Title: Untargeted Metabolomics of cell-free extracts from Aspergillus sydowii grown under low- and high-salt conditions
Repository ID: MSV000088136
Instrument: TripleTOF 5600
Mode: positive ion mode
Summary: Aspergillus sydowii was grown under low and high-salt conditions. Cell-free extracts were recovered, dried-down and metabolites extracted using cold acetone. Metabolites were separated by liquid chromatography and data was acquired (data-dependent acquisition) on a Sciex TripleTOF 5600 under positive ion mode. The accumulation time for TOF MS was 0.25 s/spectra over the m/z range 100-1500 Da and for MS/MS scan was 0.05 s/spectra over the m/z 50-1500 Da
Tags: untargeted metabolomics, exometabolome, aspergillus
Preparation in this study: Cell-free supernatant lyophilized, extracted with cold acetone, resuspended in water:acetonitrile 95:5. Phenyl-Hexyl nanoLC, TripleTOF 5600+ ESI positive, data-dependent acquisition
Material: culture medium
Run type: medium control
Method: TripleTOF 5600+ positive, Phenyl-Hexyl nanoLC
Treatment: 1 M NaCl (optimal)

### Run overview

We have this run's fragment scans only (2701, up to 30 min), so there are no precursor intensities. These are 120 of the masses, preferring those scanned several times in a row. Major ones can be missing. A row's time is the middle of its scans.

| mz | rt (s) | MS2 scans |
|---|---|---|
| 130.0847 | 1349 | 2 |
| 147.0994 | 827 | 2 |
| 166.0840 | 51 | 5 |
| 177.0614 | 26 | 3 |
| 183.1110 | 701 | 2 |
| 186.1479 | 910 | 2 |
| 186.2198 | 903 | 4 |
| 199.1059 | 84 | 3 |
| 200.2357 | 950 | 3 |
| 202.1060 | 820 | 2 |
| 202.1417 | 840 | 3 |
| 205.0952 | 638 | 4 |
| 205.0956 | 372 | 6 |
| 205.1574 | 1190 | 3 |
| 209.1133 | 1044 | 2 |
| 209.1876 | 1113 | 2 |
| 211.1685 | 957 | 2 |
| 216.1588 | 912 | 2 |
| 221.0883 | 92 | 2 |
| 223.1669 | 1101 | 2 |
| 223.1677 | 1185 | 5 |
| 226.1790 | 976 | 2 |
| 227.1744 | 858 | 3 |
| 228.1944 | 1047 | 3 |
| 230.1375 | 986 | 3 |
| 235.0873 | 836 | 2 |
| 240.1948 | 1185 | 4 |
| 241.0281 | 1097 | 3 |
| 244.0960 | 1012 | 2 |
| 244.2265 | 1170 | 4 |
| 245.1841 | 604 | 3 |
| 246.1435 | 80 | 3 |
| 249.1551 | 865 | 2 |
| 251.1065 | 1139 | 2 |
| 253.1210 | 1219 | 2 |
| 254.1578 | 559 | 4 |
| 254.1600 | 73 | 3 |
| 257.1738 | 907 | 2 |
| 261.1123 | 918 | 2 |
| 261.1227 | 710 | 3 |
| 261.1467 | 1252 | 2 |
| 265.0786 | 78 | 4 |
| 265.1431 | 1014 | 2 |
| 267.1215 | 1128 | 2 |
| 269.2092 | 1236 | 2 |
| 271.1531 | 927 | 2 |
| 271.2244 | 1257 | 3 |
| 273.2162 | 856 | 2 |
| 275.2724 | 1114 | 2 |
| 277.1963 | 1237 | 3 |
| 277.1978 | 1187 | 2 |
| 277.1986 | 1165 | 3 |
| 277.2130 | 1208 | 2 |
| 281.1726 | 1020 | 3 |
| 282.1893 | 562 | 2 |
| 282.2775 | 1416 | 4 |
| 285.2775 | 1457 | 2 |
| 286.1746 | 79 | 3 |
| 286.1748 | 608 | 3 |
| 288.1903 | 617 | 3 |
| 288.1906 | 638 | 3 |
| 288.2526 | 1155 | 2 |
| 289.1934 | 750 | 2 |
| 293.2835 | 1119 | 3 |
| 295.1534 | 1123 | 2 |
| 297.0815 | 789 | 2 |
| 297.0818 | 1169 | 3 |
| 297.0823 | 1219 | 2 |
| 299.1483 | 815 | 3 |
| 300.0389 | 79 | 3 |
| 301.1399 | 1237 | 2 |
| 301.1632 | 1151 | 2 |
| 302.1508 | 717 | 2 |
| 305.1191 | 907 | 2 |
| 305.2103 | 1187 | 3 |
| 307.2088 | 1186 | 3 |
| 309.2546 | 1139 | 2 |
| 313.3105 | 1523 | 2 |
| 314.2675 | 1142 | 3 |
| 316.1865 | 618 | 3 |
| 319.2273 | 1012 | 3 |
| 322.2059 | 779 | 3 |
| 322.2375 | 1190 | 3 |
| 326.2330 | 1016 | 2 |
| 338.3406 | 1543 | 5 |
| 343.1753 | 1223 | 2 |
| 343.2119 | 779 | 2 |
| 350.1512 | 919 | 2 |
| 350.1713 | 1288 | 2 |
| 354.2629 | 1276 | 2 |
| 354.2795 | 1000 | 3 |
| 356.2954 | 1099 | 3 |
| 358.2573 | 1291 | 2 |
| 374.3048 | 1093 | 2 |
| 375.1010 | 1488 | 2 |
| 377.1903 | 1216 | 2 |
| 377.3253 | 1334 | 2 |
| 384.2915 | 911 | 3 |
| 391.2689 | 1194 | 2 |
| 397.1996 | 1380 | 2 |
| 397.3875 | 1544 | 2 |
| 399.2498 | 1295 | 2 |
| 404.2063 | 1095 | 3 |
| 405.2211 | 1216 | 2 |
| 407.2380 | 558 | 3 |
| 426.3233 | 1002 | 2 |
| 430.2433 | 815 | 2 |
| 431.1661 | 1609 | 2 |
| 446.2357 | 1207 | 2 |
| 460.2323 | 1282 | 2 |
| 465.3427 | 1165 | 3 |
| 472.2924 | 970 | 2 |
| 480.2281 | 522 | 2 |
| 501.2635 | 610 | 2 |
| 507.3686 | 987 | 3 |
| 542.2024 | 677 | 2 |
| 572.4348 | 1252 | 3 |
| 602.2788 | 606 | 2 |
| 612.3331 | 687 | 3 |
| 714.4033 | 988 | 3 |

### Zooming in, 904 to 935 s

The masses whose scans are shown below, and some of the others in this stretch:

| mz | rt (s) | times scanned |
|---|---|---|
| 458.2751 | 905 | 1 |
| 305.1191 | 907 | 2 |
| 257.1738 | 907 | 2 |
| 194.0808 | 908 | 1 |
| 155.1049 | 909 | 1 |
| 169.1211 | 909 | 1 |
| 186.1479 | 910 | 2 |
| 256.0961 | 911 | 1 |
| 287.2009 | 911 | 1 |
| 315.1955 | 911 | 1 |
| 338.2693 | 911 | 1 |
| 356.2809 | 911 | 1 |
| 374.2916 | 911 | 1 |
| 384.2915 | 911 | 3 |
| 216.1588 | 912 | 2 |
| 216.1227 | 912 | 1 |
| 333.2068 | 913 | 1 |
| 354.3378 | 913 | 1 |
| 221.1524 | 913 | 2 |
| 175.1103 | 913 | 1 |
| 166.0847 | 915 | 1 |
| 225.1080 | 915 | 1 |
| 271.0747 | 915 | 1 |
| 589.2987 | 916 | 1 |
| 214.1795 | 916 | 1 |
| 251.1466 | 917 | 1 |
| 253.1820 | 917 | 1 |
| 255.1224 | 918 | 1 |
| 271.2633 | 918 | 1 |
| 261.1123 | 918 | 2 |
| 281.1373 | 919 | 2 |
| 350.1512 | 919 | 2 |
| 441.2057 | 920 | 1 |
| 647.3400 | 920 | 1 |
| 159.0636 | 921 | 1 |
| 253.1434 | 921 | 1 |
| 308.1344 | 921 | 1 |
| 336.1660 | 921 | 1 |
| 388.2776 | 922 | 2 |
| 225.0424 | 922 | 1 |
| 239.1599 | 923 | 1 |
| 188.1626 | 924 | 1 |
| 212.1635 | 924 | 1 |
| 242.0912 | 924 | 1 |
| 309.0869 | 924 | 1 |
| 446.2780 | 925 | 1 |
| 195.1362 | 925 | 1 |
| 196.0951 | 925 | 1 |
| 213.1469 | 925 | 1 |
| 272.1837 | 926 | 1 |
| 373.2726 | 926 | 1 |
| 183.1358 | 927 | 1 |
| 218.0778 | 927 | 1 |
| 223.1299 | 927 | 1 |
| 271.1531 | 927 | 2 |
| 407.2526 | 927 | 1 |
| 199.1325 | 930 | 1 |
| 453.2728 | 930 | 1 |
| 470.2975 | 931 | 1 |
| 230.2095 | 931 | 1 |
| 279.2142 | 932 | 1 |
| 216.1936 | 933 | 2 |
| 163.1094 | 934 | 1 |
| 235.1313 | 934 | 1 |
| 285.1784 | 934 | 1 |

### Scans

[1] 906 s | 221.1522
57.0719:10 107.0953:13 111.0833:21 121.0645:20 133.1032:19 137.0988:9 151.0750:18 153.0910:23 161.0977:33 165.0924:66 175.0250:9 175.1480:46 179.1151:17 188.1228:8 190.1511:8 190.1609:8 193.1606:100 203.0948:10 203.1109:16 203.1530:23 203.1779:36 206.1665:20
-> C14H21O2+; most likely C14H20O2 as [M+H]+. No structure assigned.
Chance of each structure for C14H20O2 [M+H]+: 0.08 2,6-Di-tert-butyl-1,4-benzoquinone, CC(C)(C)C1=CC(=O)C=C(C(C)(C)C)C1=O; 0.08 3,5-Di-tert-butyl-o-benzoquinone, CC(C)(C)C1=CC(=O)C(=O)C(C(C)(C)C)=C1; 0.05 CC(C)(C)C1=CC(=O)C(C(C)(C)C)=CC1=O; 0.79 none of these
Peaks: m/z 193.1606 C13H21O+ (CO lost); m/z 175.1480 C13H19+ (CH2O2 lost); m/z 165.0924 C10H13O2+ (C4H8 lost); m/z 161.0977 C11H13O+ (C3H8O lost); m/z 153.0910 C9H13O2+ (C5H8 lost); m/z 151.0750 C9H11O2+ (C5H10 lost); m/z 133.1032 C10H13+ (C4H8O2 lost); m/z 121.0645 C8H9O+ (C6H12O lost); m/z 57.0719 C4H9+ (C10H12O2 lost)

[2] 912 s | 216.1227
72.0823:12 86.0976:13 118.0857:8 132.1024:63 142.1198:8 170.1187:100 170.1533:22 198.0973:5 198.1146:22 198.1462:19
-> C10H18NO4+; most likely C10H17NO4 as [M+H]+. No structure assigned. Likely class: Carboxylic acids and derivatives.
Peaks: m/z 198.1146 C10H16NO3+ (H2O lost); m/z 170.1187 C9H16NO2+ (CH2O2 lost); m/z 132.1024 C6H14NO2+ (C4H4O2 lost); m/z 118.0857 C5H12NO2+ (C5H6O2 lost); m/z 86.0976 C5H12N+ (C5H6O4 lost); m/z 72.0823 C4H10N+ (C6H8O4 lost)

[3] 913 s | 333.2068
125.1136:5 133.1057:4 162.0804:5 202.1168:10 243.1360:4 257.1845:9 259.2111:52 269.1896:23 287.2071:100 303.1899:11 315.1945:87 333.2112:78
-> Ion formula probably C20H29O4+.

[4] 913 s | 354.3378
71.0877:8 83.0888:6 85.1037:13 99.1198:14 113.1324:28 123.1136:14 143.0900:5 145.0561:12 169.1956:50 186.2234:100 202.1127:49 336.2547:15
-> Ion formula probably C22H44NO2+. This scan alone may not settle the call.
Chance of each structure for C22H43NO2 [M+H]+: 0.22 N-dodecyl-10-oxodecanamide, CCCCCCCCCCCCNC(=O)CCCCCCCCC=O; 0.78 none of these
Peaks: m/z 186.2234 C12H28N+ (C10H16O2 lost); m/z 169.1956 C12H25+ (C10H19NO2 lost); m/z 113.1324 C8H17+; m/z 71.0877 C5H11+

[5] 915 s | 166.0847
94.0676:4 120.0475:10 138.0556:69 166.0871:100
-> Tentatively benzocaine, CCOC(=O)c1ccc(N)cc1 (C9H11NO2, [M+H]+).
Chance of each structure for C9H11NO2 [M+H]+: 0.67 benzocaine, CCOC(=O)c1ccc(N)cc1; 0.10 Ethyl 3-aminobenzoate, CCOC(=O)c1cccc(N)c1; 0.23 none of these
Peaks: m/z 166.0871 C9H12NO2+ (precursor); m/z 138.0556 C7H8NO2+ (C2H4 lost)

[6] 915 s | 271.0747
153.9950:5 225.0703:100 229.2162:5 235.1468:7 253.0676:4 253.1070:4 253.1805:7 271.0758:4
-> C11H15N2O4S+; most likely C11H14N2O4S as [M+H]+. No structure assigned. Likely class: Carboxylic acids and derivatives.
Chance of each structure for C11H14N2O4S [M+H]+: 0.13 3-methyl-2-[(2-nitrophenyl)sulfanylamino]butanoic acid, CC(C)C(NSc1ccccc1[N+](=O)[O-])C(=O)O; 0.07 CC(C)C(NC(=O)c1cc(C(N)=O)cs1)C(=O)O; 0.80 none of these
Peaks: m/z 271.0758 C11H15N2O4S+ (precursor); m/z 253.0676 C11H13N2O3S+ (H2O lost); m/z 225.0703 C10H13N2O2S+ (CH2O2 lost); m/z 153.9950 C6H4NO2S+ (C5H11NO2 lost)

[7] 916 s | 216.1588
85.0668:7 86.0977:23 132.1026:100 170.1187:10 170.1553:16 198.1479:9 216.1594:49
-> C11H22NO3+; most likely C11H21NO3 as [M+H]+. No structure assigned. Likely class: Carboxylic acids and derivatives.
Chance of each structure for C11H21NO3 [M+H]+: 0.05 4-methyl-2-(3-methylbutanoylamino)pentanoic acid, CC(C)CC(=O)NC(CC(C)C)C(=O)O (in silico); 0.05 4-methyl-2-(2-methylbutanoylamino)pentanoic acid, CCC(C)C(=O)NC(CC(C)C)C(=O)O; 0.90 none of these
Peaks: m/z 216.1594 C11H22NO3+ (precursor); m/z 198.1479 C11H20NO2+ (H2O lost); m/z 170.1553 C10H20NO+ (CH2O2 lost); m/z 170.1187 C9H16NO2+ (C2H6O lost); m/z 132.1026 C6H14NO2+ (C5H8O lost); m/z 86.0977 C5H12N+ (C6H10O3 lost); m/z 85.0668 C5H9O+ (C6H13NO2 lost)

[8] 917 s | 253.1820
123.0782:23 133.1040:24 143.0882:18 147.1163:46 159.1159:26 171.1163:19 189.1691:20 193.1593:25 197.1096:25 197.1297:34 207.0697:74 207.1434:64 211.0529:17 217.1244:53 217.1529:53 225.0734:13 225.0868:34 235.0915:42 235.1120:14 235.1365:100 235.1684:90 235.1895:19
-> Ion formula probably C15H25O3+.

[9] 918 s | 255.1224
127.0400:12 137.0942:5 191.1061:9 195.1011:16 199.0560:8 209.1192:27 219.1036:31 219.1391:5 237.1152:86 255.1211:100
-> C13H19O5+; most likely C13H18O5 as [M+H]+. No structure assigned.
Chance of each structure for C13H18O5 [M+H]+: 0.06 CC(=O)C(CC(=O)O)C1=C(O)CC(C)(C)CC1=O; 0.05 Phomalone, CCCC(=O)c1c(OC)cc(O)c(CCO)c1O; 0.04 CCC12OC(C3OOC1O3)C1CCCCC2C1=O; 0.85 none of these
Peaks: m/z 255.1211 C13H19O5+ (precursor); m/z 237.1152 C13H17O4+ (H2O lost); m/z 219.1036 C13H15O3+ (2 H2O lost); m/z 209.1192 C12H17O3+ (CH2O2 lost); m/z 195.1011 C11H15O3+ (C2H4O2 lost); m/z 191.1061 C12H15O2+ (CH2O2 + H2O lost); m/z 127.0400 C6H7O3+ (C7H12O2 lost)

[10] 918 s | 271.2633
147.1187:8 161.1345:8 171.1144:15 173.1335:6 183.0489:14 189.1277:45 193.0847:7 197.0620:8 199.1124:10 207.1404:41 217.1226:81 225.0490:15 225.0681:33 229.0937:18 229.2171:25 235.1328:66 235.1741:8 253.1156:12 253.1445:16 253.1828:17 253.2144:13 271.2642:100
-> Ion formula probably C17H35O2+. This scan alone may not settle the call. Some main peaks are unassigned, so the spectrum may be mixed.

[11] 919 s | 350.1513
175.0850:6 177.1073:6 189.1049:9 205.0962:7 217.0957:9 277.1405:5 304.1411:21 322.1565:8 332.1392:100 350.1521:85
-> C20H20N3O3+; most likely C20H19N3O3 as [M+H]+. No structure assigned.
Chance of each structure for C20H19N3O3 [M+H]+: 0.48 O=C1NC(Cc2ccccc2)C(=O)N2C1CC1(O)c3ccccc3NC21; 0.05 O=C1NC(Cc2cn(O)c3ccccc23)C(=O)NC1Cc1ccccc1; 0.47 none of these
Peaks: m/z 350.1521 C20H20N3O3+ (precursor); m/z 332.1392 C20H18N3O2+ (H2O lost); m/z 322.1565 C19H20N3O2+ (CO lost); m/z 217.0957 C12H13N2O2+ (C8H7NO lost); m/z 205.0962 C11H13N2O2+ (C9H7NO lost); m/z 189.1049 C11H13N2O+ (C9H7NO2 lost)

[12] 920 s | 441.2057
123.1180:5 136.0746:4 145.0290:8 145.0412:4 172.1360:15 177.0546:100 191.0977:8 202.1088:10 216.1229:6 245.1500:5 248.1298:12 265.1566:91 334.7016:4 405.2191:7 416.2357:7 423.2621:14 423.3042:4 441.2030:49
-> [M+H]+ of C24H28N2O6; probably Diferuloyl putrescine, COc1cc(C=CC(=O)NCCCCNC(=O)C=Cc2ccc(O)c(OC)c2)ccc1O or a near isomer. Likely class: Cinnamic acids and derivatives.
Chance of each structure for C24H28N2O6 [M+H]+: 0.43 Diferuloyl putrescine, COc1cc(C=CC(=O)NCCCCNC(=O)C=Cc2ccc(O)c(OC)c2)ccc1O; 0.13 COc1ccc(C=CC(=O)NCCCCNC(=O)C=Cc2ccc(OC)c(O)c2)cc1O; 0.07 COc1cc(C=CC(=O)N(CCCCN)C(=O)C=Cc2ccc(O)c(OC)c2)ccc1O; 0.37 none of these
Peaks: m/z 441.2030 C24H29N2O6+ (precursor); m/z 265.1566 C14H21N2O3+ (C10H8O3 lost); m/z 248.1298 C14H18NO3+ (C10H11NO3 lost); m/z 245.1500 C11H21N2O4+ (C13H8O2 lost); m/z 216.1229 C10H18NO4+; m/z 202.1088 C9H16NO4+; m/z 177.0546 C10H9O3+; m/z 172.1360 C9H18NO2+; m/z 145.0412 C8H5N2O+; m/z 145.0290 C9H5O2+; m/z 136.0746 C8H10NO+; m/z 123.1180 C9H15+

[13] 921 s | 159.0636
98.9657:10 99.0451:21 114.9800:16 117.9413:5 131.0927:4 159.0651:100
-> Ion formula probably C7H11O4+.

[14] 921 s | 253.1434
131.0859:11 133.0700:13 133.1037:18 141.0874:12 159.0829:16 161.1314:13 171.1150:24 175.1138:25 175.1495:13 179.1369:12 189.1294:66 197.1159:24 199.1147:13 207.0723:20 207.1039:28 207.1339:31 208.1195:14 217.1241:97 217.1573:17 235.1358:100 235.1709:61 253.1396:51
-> Composition C14H21O4+; not identified further.
Chance of each structure for C14H20O4 [M+H]+: 0.14 CC1CCCCC2C(=O)C=CC(O)C2CC(=O)O1; 0.06 CC1CCC2CC(=O)OC2C2(C)C(=O)CCC12O; 0.80 none of these
Peaks: m/z 235.1358 C14H19O3+ (H2O lost); m/z 217.1241 C14H17O2+ (2 H2O lost); m/z 207.1039 C12H15O3+ (C2H6O lost); m/z 199.1147 C14H15O+ (3 H2O lost); m/z 197.1159 C11H17O3+ (C3H4O lost); m/z 189.1294 C13H17O+ (CH2O2 + H2O lost); m/z 175.1495 C13H19+ (CH2O4 lost); m/z 175.1138 C12H15O+ (C2H6O3 lost); m/z 161.1314 C12H17+ (C2H4O4 lost); m/z 159.0829 C11H11O+; m/z 133.1037 C10H13+ (C4H8O4 lost); m/z 131.0859 C10H11+ (C4H10O4 lost)

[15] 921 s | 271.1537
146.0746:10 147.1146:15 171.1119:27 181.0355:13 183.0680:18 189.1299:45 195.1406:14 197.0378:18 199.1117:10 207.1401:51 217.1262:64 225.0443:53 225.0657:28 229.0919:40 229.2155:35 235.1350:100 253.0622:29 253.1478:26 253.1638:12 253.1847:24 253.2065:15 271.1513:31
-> Ion formula probably C14H23O5+. This scan alone may not settle the call.

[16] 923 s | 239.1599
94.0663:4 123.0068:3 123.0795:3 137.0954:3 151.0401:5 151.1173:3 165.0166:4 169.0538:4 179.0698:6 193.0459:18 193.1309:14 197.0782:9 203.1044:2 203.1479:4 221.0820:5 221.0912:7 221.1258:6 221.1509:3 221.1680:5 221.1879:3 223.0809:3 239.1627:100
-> Ion formula probably C12H24NaO3+. Another ion of the same compound would help confirm this.

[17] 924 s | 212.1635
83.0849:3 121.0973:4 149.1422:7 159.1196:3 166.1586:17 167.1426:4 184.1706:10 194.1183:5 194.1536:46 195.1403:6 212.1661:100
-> Composition C12H22NO2+; not identified further.
Chance of each structure for C12H21NO2 [M+H]+: 0.45 azacyclotridecane-2,13-dione, O=C1CCCCCCCCCCC(=O)N1; 0.04 3-heptylpiperidine-2,6-dione, CCCCCCCC1CCC(=O)NC1=O; 0.51 none of these
Peaks: m/z 212.1661 C12H22NO2+ (precursor); m/z 195.1403 C12H19O2+ (NH3 lost); m/z 194.1536 C12H20NO+ (H2O lost); m/z 184.1706 C11H22NO+ (CO lost); m/z 167.1426 C11H19O+ (CH3NO lost); m/z 166.1586 C11H20N+ (CH2O2 lost); m/z 159.1196 C12H15+ (2 H2O + NH3 lost); m/z 83.0849 C6H11+ (C6H11NO2 lost)

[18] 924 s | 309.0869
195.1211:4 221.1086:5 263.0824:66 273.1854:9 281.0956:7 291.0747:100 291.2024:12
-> Tentatively Flazin, O=C(O)c1cc2c([nH]c3ccccc32)c(-c2ccc(CO)o2)n1 (C17H12N2O4, [M+H]+).
Chance of each structure for C17H12N2O4 [M+H]+: 0.66 Flazin, O=C(O)c1cc2c([nH]c3ccccc32)c(-c2ccc(CO)o2)n1; 0.06 Chaetominedione, O=c1[nH]c(=O)c(-c2ccc(CO)o2)c2[nH]c3ccccc3cc1-2; 0.03 O=C(O)c1ccc2c(=O)n3c(c(O)c2n1)-c1ccccc1CC3; 0.03 O=C1c2ncccc2-c2[nH]c(=O)c3cc(CO)c(CO)cc3c21; 0.22 none of these
Peaks: m/z 291.0747 C17H11N2O3+ (H2O lost); m/z 281.0956 C16H13N2O3+ (CO lost); m/z 263.0824 C16H11N2O2+ (CH2O2 lost); m/z 221.1086 C15H13N2+ (C2O4 lost)

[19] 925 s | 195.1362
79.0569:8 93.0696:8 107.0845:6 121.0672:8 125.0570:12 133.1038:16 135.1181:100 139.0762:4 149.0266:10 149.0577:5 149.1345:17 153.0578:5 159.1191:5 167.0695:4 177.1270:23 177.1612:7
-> Composition C12H19O2+; not identified further.
Peaks: m/z 177.1270 C12H17O+ (H2O lost); m/z 159.1191 C12H15+ (2 H2O lost); m/z 149.1345 C11H17+ (CH2O2 lost); m/z 139.0762 C8H11O2+ (C4H8 lost); m/z 135.1181 C10H15+ (C2H4O2 lost); m/z 121.0672 C8H9O+ (C4H10O lost); m/z 107.0845 C8H11+ (C4H8O2 lost); m/z 93.0696 C7H9+ (C5H10O2 lost)

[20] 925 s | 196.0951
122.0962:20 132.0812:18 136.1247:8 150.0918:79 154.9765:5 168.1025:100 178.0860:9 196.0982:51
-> C10H14NO3+; most likely C10H13NO3 as [M+H]+. No structure assigned.
Peaks: m/z 196.0982 C10H14NO3+ (precursor); m/z 178.0860 C10H12NO2+ (H2O lost); m/z 168.1025 C9H14NO2+ (CO lost); m/z 150.0918 C9H12NO+ (CH2O2 lost); m/z 132.0812 C9H10N+ (CH2O2 + H2O lost); m/z 122.0962 C8H12N+ (C2H2O3 lost)

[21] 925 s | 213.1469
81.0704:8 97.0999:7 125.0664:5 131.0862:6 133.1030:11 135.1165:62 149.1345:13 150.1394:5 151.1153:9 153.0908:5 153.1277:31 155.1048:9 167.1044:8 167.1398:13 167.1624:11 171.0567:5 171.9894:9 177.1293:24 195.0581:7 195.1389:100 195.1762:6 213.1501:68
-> Tentatively Dihydrojasmonic Acid, CCCCCC1C(=O)CCC1CC(=O)O (C12H20O3, [M+H]+).
Chance of each structure for C12H20O3 [M+H]+: 0.58 Dihydrojasmonic Acid, CCCCCC1C(=O)CCC1CC(=O)O; 0.42 none of these
Peaks: m/z 213.1501 C12H21O3+ (precursor); m/z 195.1389 C12H19O2+ (H2O lost); m/z 177.1293 C12H17O+ (2 H2O lost); m/z 153.1277 C10H17O+ (C2H4O2 lost); m/z 153.0908 C9H13O2+ (C3H8O lost); m/z 149.1345 C11H17+ (CH2O2 + H2O lost); m/z 135.1165 C10H15+ (C2H6O3 lost); m/z 133.1030 C10H13+; m/z 131.0862 C10H11+; m/z 97.0999 C7H13+ (C5H8O3 lost); m/z 81.0704 C6H9+ (C6H12O3 lost)

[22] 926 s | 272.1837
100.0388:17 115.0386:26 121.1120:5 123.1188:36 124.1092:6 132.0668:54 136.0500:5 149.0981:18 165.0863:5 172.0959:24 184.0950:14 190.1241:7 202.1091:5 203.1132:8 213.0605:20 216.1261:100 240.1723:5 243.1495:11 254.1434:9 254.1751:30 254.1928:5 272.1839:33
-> C14H26NO4+; most likely C14H25NO4 as [M+H]+. No structure assigned.
Peaks: m/z 272.1839 C14H26NO4+ (precursor); m/z 254.1751 C14H24NO3+ (H2O lost); m/z 216.1261 C10H18NO4+ (C4H8 lost); m/z 202.1091 C9H16NO4+ (C5H10 lost); m/z 190.1241 C12H16NO+; m/z 172.0959 C8H14NO3+ (C6H12O lost); m/z 149.0981 C10H13O+; m/z 132.0668 C5H10NO3+ (C9H16O lost); m/z 123.1188 C9H15+ (C5H11NO4 lost); m/z 115.0386 C5H7O3+ (C9H19NO lost); m/z 100.0388 C4H6NO2+ (C10H20O2 lost)

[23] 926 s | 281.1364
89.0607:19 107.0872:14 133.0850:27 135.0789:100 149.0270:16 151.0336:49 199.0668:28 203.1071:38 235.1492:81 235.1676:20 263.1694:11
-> Composition C15H21O5+; not identified further. This scan alone may not settle the call.

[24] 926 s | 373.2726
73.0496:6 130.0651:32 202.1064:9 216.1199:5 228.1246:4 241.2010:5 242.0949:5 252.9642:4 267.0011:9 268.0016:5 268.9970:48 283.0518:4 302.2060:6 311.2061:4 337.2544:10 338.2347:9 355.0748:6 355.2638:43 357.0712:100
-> Ion formula probably C24H37O3+. Some main peaks are unassigned, so the spectrum may be mixed.

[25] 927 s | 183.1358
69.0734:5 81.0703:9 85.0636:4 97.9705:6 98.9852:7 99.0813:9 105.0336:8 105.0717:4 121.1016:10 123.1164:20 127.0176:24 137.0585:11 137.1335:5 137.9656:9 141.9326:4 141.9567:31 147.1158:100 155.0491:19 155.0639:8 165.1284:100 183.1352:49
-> C11H19O2+; most likely C11H18O2 as [M+H]+. No structure assigned.
Chance of each structure for C11H18O2 [M+H]+: 0.21 6-(3-hexenyl)tetrahydro-2H-pyran-2-one, CCC=CCCC1CCCC(=O)O1; 0.14 5-[(E)-hept-2-enyl]oxolan-2-one, CCCCC=CCC1CCC(=O)O1; 0.65 none of these
Peaks: m/z 165.1284 C11H17O+ (H2O lost); m/z 147.1158 C11H15+ (2 H2O lost); m/z 137.1335 C10H17+ (CH2O2 lost); m/z 123.1164 C9H15+ (C2H4O2 lost); m/z 121.1016 C9H13+ (C2H6O2 lost); m/z 105.0717 C8H9+; m/z 99.0813 C6H11O+ (C5H8O lost); m/z 85.0636 C5H9O+ (C6H10O lost); m/z 81.0703 C6H9+ (C5H10O2 lost)

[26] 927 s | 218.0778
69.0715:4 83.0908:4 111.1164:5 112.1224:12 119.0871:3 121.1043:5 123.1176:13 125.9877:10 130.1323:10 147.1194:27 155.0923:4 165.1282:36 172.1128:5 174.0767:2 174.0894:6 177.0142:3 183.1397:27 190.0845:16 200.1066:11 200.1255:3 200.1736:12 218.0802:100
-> Appears at about the same time as scan 20, and the two masses fit one molecule, C10H13NO3, as [M+H]+ there and [M+Na]+ here. That would make the ion C10H13NNaO3+.

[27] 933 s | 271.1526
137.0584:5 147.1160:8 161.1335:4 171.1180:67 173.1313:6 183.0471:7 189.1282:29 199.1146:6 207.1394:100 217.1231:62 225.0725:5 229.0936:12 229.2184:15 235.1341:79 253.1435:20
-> C14H23O5+; most likely C14H22O5 as [M+H]+. No structure assigned.
Peaks: m/z 253.1435 C14H21O4+ (H2O lost); m/z 235.1341 C14H19O3+ (2 H2O lost); m/z 217.1231 C14H17O2+ (3 H2O lost); m/z 207.1394 C13H19O2+ (CH2O2 + H2O lost); m/z 199.1146 C14H15O+; m/z 189.1282 C13H17O+; m/z 173.1313 C13H17+; m/z 171.1180 C13H15+; m/z 161.1335 C12H17+ (C2H6O5 lost); m/z 147.1160 C11H15+ (C3H8O5 lost)

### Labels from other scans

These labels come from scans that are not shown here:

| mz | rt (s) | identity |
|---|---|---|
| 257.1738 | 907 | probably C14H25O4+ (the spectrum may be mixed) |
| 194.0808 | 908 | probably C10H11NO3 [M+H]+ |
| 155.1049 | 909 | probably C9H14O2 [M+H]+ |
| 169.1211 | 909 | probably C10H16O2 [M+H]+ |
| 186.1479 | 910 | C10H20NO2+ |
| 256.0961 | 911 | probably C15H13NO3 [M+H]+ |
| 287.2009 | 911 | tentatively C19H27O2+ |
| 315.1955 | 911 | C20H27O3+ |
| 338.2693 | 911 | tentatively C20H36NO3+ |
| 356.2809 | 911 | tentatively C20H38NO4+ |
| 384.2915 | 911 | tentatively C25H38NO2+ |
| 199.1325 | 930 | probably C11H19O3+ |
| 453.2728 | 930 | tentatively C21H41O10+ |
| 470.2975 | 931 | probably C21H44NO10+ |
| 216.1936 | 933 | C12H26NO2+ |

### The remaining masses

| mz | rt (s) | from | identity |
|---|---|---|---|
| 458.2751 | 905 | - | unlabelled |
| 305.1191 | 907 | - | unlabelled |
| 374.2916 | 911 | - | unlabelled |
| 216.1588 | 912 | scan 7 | probably C11H21NO3 [M+H]+ |
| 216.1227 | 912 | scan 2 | probably C10H17NO4 [M+H]+ |
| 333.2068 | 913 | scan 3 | tentatively C20H29O4+ |
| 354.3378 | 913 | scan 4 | tentatively C22H44NO2+ |
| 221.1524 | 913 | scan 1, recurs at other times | probably C14H20O2 [M+H]+ (perhaps background, or a peak's tail) |
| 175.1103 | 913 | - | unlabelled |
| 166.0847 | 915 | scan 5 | tentatively benzocaine, C9H11NO2 [M+H]+ |
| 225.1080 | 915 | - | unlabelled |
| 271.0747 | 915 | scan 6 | probably C11H14N2O4S [M+H]+ |
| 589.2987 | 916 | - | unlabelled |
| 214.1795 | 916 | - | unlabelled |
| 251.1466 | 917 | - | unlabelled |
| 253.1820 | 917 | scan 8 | tentatively C15H25O3+ |
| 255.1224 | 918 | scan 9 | probably C13H18O5 [M+H]+ |
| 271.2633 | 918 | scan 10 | tentatively C17H35O2+ (the spectrum may be mixed) |
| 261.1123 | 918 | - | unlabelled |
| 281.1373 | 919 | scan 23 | probably C15H21O5+ |
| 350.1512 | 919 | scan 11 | probably C20H19N3O3 [M+H]+ |
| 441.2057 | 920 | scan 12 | likely Diferuloyl putrescine or an isomer, C24H28N2O6 [M+H]+ |
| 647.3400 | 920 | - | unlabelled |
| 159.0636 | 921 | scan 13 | tentatively C7H11O4+ |
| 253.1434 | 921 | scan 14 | C14H21O4+ |
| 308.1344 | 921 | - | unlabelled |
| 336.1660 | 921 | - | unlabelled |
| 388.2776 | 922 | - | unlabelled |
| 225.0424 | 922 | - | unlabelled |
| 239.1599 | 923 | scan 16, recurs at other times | tentatively C12H24NaO3+ (perhaps background, or a peak's tail) |
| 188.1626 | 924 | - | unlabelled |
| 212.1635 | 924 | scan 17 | C12H22NO2+ |
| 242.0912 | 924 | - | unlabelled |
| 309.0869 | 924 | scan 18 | tentatively Flazin, C17H12N2O4 [M+H]+ |
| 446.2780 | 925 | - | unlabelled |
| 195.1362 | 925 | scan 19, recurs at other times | C12H19O2+ (perhaps background, or a peak's tail) |
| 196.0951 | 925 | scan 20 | probably C10H13NO3 [M+H]+ |
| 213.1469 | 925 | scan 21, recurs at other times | tentatively Dihydrojasmonic Acid, C12H20O3 [M+H]+ (perhaps background, or a peak's tail) |
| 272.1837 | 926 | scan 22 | probably C14H25NO4 [M+H]+ |
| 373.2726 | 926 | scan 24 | tentatively C24H37O3+ (the spectrum may be mixed) |
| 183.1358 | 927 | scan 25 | probably C11H18O2 [M+H]+ |
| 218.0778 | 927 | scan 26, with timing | probably [M+Na]+ of the molecule that gives 196.0951 (C10H13NO3) |
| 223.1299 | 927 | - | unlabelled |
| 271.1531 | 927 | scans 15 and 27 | probably C14H22O5 [M+H]+ |
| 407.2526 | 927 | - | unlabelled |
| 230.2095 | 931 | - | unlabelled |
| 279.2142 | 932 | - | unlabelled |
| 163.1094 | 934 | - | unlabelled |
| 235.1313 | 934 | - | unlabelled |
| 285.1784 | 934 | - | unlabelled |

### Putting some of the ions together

- At 925 s, 2 masses probably come from one molecule, C10H13NO3: 196.0951 [M+H]+ and 218.0778 [M+Na]+.